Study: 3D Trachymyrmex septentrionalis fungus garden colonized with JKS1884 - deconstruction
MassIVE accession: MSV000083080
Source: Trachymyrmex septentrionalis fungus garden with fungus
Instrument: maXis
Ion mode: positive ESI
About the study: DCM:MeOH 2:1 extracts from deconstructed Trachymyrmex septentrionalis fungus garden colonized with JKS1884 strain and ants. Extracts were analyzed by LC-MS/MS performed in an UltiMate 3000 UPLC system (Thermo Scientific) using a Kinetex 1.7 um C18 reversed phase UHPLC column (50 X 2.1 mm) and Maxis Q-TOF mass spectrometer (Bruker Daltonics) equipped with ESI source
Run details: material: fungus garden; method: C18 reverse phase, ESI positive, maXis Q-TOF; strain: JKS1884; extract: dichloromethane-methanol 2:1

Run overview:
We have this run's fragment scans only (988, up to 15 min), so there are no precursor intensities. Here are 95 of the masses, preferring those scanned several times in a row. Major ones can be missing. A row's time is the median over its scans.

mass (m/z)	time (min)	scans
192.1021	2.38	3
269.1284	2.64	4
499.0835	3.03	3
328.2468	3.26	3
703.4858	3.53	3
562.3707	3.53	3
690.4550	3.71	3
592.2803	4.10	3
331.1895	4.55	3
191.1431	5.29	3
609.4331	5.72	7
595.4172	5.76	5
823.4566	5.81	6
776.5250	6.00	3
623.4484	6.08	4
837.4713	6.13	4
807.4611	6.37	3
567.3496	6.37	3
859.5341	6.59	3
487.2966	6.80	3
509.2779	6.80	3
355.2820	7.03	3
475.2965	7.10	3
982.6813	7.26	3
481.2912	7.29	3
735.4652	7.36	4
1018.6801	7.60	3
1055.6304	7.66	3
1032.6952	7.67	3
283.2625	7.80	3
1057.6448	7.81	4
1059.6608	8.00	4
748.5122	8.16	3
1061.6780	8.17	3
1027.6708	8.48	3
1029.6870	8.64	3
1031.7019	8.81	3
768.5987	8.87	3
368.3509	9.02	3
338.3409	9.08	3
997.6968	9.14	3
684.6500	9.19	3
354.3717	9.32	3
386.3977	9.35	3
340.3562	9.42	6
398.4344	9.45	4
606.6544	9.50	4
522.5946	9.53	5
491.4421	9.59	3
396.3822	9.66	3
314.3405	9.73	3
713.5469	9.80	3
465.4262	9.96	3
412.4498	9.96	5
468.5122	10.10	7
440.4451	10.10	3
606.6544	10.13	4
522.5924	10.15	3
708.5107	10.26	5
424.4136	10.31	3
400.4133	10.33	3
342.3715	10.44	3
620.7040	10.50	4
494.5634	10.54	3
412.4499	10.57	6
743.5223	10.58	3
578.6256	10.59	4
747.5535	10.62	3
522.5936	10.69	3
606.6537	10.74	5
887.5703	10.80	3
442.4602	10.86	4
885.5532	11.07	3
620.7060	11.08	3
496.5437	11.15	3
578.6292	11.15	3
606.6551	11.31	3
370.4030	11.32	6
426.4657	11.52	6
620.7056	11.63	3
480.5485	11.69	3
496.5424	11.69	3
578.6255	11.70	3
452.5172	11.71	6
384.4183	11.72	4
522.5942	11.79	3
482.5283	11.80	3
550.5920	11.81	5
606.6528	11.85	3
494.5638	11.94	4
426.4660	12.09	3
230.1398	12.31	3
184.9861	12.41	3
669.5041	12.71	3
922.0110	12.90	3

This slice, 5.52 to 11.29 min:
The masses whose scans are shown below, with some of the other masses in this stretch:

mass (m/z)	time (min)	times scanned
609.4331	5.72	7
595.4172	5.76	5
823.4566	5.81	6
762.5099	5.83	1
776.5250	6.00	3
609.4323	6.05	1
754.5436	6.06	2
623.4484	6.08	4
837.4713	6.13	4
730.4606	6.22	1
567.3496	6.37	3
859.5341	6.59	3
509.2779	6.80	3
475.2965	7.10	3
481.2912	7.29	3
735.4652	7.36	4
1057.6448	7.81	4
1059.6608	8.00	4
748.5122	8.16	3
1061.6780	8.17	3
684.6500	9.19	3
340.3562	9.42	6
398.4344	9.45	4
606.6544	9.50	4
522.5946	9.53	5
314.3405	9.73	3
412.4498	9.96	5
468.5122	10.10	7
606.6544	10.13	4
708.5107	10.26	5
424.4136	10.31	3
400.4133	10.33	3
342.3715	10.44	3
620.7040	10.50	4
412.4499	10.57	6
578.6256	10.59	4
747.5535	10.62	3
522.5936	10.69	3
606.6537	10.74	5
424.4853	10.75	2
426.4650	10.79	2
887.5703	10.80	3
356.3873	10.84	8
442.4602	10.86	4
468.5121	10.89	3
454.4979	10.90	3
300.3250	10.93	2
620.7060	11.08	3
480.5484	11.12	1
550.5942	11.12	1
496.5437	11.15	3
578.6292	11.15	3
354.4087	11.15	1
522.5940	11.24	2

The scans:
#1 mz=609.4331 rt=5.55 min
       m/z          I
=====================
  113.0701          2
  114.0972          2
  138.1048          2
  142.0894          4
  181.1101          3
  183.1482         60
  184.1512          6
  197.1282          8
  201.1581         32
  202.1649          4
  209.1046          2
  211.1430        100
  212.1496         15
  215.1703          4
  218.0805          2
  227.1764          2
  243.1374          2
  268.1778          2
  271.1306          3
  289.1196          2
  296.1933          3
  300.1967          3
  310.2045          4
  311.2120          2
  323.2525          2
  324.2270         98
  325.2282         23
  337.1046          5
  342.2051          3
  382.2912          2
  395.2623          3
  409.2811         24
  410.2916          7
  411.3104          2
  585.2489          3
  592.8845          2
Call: C31H57N6O6+; most likely C31H56N6O6 as [M+H]+. No structure assigned. (p = 0.80).
Possible structures for C31H56N6O6 [M+H]+ (probability): CCC(C)C(NC(=O)C1CCCN1)C(=O)NC(CC(C)C)C(=O)NC(C)(C)C(=O)N1CCCC1C(=O)NC(CO)C(C)C, p=0.12 | none of these, p=0.88
Peak formulas, by exact mass: 410.2916 C23H40NO5+ | 409.2811 C21H37N4O4+ | 211.1430 C9H17N5O+• | 197.1282 C10H17N2O2+

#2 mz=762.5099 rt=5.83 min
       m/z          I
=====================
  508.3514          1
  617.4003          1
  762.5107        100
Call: C37H69N7NaO8+; most likely C37H69N7O8 as [M+Na]+. No structure assigned. Another ion of the same compound would help confirm this. (p = 0.85)

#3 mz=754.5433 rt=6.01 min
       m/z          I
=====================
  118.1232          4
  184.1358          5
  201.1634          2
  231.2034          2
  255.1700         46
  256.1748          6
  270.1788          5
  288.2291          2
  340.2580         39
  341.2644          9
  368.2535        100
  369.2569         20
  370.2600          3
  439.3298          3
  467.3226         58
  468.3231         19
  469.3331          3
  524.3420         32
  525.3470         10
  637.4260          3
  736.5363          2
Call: [M+H]+ of C38H71N7O8; a weak lead is Hypocrin NPDG C, CCCCCCCC(=O)NC(C)(C)C(=O)NCC(=O)NC(CC(C)C)C(=O)NC(C)(C)C(=O)NCC(=O)NC(C(=O)NC(CO)CC(C)C)C(C)CC or something close to it. (p = 0.52). Class: Polypeptides.
Peak formulas, by exact mass: 524.3420 C21H46N7O8+ | 467.3226 C24H43N4O5+ | 270.1788 C8H24N5O5+ | 255.1700 C13H23N2O3+ | 118.1232 C6H16NO+

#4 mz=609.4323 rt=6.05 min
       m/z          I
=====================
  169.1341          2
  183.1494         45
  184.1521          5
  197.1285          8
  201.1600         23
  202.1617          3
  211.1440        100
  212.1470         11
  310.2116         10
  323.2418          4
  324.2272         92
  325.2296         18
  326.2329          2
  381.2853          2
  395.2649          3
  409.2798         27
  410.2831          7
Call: C31H57N6O6+; most likely C31H56N6O6 as [M+H]+. No structure assigned. (p = 0.82).
Possible structures for C31H56N6O6 [M+H]+ (probability): CCC(C)C(NC(=O)C1CCCN1)C(=O)NC(CC(C)C)C(=O)NC(C)(C)C(=O)N1CCCC1C(=O)NC(CO)C(C)C, p=0.13 | none of these, p=0.87
Peak formulas, by exact mass: 211.1440 C11H19N2O2+ | 201.1600 C10H21N2O2+ | 197.1285 C10H17N2O2+ | 183.1494 C10H19N2O+

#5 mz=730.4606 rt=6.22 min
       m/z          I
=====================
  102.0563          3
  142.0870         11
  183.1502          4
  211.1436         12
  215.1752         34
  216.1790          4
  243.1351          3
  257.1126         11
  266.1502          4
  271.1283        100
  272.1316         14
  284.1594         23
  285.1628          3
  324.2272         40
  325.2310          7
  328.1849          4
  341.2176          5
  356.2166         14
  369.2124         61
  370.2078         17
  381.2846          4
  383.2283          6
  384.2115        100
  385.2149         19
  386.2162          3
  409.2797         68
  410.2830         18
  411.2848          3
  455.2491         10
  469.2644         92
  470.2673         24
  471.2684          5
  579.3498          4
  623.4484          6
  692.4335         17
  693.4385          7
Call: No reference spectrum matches. Ranked ion formulas (unconfirmed): C38H65N3NaO9+, score 0.09. Small ions: 142.0870 C7H12NO2+.

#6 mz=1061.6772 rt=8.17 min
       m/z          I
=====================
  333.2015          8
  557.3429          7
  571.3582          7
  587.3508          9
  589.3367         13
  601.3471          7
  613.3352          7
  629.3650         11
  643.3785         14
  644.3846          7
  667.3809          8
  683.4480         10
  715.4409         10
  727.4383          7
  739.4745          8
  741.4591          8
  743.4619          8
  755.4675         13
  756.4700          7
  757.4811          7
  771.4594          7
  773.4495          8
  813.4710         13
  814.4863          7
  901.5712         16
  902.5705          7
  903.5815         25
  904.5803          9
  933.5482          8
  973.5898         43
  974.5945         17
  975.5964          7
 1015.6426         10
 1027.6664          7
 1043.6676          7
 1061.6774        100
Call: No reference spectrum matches. No confident formula. Losses from the precursor: H2O to 1043.6676, C2H6O to 1015.6426.

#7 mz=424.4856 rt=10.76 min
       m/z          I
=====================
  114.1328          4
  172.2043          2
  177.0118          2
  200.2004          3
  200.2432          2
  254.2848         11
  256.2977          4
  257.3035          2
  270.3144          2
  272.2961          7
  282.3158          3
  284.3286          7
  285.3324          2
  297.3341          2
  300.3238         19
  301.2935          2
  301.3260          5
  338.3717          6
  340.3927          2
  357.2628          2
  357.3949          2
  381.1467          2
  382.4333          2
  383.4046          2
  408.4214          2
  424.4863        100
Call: Tentative composition C29H62N+. A better scan would help confirm this.

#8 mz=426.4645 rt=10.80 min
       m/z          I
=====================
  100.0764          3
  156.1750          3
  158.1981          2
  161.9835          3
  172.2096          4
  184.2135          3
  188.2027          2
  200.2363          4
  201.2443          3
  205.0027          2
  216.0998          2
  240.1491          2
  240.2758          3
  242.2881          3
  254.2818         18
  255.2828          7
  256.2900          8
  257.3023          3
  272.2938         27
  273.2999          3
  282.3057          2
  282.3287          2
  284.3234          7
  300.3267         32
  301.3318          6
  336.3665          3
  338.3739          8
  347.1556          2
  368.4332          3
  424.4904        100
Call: Tentative composition C28H60NO+. A better scan would help confirm this.

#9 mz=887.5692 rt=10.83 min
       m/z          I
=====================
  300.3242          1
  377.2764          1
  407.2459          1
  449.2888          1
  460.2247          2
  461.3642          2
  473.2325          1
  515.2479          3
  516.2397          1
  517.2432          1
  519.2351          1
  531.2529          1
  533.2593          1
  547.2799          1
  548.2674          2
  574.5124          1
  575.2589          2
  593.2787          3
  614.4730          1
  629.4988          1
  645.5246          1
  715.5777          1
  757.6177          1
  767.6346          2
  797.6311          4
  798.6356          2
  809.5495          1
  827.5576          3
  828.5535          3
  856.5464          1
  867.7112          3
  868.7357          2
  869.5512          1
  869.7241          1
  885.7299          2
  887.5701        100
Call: Tentative composition C55H75N4O6+. A better scan would help confirm this. (p = 0.74).
Peak formulas, by exact mass: 887.5701 C55H75N4O6+ precursor | 856.5464 C54H72N4O5+• | 827.5576 C54H73N3O4+• | 809.5495 C51H73N2O6+ loss of C4H2N2 | 629.4988 C37H65N4O4+ | 614.4730 C45H60N+ | 593.2787 C35H37N4O5+ | 574.5124 C39H64N3+ | 548.2674 C35H36N2O4+• | 547.2799 C32H39N2O6+ | 533.2593 C35H35NO4+• | 519.2351 C29H33N3O6+• | 517.2432 C29H33N4O5+ | 516.2397 C31H34NO6+ | 515.2479 C33H31N4O2+ | 460.2247 C27H30N3O4+ | 377.2764 C17H37N4O5+

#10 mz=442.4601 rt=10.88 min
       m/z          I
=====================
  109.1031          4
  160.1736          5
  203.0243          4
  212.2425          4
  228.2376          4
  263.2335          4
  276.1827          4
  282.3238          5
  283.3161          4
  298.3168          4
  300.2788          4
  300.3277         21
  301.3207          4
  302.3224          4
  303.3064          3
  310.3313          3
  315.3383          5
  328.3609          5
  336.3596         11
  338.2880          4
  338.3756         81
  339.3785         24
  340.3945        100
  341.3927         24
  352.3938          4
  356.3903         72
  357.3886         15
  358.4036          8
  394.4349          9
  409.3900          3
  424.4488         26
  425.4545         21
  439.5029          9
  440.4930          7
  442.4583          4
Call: Tentative composition C28H60NO2+. A better scan would help confirm this.

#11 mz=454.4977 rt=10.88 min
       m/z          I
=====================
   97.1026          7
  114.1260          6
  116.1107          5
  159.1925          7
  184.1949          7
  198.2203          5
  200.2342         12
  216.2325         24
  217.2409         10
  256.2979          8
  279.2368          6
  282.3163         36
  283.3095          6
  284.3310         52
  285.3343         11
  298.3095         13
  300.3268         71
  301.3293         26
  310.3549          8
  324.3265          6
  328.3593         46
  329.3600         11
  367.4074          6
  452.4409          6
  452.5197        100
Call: Tentative composition C30H64NO+. A better scan would help confirm this. (p = 0.79).
Peak formulas, by exact mass: 328.3593 C21H46NO+ | 300.3268 C19H42NO+ | 298.3095 C19H40NO+ | 284.3310 C19H42N+ | 282.3163 C19H40N+ | 216.2325 C13H30NO+

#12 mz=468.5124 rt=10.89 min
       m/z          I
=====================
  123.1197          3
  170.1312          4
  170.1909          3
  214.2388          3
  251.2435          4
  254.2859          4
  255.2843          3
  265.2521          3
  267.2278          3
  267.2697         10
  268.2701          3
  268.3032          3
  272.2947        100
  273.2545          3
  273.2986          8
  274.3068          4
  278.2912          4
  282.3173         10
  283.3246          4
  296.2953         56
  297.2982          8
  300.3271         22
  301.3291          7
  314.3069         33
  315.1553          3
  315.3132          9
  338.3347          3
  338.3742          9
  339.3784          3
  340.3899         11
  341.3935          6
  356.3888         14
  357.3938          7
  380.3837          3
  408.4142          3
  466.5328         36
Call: Tentative composition C31H66NO+. A better scan would help confirm this. (p = 0.85).
Peak formulas, by exact mass: 356.3888 C23H50NO+ | 300.3271 C19H42NO+ | 282.3173 C19H40N+ | 272.2947 C17H38NO+ | 254.2859 C17H36N+

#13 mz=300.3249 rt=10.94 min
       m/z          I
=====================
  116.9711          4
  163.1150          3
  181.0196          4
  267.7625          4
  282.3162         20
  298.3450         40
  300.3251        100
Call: Ion formula C19H42NO+; adduct and structure open. A better scan would help confirm this.

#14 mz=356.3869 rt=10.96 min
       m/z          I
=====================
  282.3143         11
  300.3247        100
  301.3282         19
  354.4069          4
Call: Tentative composition C23H50NO+. Possibly formed in the source.

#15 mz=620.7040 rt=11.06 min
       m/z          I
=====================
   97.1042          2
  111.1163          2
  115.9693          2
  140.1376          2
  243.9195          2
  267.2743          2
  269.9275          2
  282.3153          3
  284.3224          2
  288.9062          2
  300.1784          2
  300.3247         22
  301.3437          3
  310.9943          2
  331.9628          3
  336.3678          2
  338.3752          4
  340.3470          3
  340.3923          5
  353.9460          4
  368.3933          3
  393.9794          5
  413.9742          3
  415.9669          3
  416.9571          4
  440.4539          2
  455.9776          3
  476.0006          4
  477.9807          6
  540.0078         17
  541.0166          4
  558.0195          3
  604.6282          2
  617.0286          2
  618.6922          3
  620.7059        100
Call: Reads as inorganic or metal-containing ion. A better scan would help confirm this. (p = 0.77)

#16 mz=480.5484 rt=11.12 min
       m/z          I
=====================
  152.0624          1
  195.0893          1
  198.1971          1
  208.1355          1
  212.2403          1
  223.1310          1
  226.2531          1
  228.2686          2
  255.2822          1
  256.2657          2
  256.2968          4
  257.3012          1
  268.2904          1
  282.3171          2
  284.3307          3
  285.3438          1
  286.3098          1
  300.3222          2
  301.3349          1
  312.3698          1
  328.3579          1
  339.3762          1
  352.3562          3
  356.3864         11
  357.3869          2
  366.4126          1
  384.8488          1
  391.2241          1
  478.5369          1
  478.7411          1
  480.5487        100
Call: Tentative composition C33H70N+. A better scan would help confirm this.

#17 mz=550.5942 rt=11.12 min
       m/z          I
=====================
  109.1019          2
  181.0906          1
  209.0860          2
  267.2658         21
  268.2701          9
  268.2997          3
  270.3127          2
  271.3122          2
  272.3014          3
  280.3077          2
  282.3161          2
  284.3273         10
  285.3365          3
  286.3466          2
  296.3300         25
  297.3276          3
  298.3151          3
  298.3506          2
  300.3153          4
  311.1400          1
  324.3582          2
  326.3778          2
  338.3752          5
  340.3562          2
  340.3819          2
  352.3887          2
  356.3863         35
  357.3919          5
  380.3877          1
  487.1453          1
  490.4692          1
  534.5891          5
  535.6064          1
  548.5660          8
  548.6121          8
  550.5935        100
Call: Tentative composition C37H76NO+. A better scan would help confirm this.

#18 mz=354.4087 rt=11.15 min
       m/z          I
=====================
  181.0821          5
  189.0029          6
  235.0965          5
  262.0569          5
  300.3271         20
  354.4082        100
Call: Tentative composition C24H52N+.

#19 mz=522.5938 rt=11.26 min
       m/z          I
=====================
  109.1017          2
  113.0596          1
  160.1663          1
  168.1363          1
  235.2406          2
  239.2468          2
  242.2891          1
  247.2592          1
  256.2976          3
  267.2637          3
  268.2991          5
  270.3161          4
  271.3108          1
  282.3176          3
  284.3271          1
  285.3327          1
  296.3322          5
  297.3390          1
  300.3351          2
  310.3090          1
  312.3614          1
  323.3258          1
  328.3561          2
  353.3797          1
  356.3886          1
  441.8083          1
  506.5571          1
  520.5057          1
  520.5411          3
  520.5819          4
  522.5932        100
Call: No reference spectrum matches. Ranked ion formulas (unconfirmed): C36H76N+, score 0.31. Small ions: 109.1017 C8H13+.

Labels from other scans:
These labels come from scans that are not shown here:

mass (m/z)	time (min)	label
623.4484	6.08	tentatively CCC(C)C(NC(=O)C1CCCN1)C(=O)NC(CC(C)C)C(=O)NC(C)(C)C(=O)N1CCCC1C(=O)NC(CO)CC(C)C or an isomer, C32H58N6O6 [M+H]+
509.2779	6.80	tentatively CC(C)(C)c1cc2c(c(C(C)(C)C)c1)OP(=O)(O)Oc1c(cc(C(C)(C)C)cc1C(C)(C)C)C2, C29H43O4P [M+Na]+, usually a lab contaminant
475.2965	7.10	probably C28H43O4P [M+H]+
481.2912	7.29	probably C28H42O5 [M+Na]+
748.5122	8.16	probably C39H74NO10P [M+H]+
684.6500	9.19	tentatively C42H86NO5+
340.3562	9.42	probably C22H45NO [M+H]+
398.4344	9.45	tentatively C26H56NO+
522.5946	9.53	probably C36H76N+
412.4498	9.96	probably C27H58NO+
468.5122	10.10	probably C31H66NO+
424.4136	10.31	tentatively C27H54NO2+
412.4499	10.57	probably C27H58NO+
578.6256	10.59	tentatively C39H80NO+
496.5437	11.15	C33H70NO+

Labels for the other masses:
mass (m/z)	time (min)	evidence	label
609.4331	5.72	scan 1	probably C31H56N6O6 [M+H]+
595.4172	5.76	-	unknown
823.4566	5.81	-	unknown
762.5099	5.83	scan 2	probably C37H69N7O8 [M+Na]+
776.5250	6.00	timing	probably [M+Na]+ of the molecule that gives 754.5436 (tentatively Hypocrin NPDG C or an isomer)
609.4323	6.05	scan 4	probably C31H56N6O6 [M+H]+
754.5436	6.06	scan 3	tentatively Hypocrin NPDG C or an isomer, C38H71N7O8 [M+H]+
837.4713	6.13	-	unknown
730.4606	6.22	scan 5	unknown
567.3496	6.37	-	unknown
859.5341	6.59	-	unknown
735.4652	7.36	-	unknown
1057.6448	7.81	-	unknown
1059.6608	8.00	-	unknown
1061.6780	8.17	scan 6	unknown
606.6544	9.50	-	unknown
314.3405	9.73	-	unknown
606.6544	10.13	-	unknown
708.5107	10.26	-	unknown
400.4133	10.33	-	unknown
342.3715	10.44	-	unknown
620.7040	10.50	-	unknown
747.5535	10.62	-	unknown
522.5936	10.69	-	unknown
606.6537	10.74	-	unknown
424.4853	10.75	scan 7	tentatively C29H62N+
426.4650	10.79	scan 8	tentatively C28H60NO+
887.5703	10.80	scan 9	tentatively C55H75N4O6+
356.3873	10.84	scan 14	tentatively C23H50NO+
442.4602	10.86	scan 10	tentatively C28H60NO2+
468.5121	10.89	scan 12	tentatively C31H66NO+
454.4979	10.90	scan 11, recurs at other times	tentatively C30H64NO+ (perhaps background, or a peak's tail)
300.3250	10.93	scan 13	probably C19H42NO+
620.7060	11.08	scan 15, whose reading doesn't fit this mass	unknown
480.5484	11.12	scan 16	tentatively C33H70N+
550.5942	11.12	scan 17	tentatively C37H76NO+
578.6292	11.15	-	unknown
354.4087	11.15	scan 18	tentatively C24H52N+
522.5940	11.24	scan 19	unknown

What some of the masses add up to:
- At 6.06 min, 2 masses probably come from one molecule, tentatively Hypocrin NPDG C or an isomer (C38H71N7O8): 754.5436 [M+H]+ and 776.5250 [M+Na]+.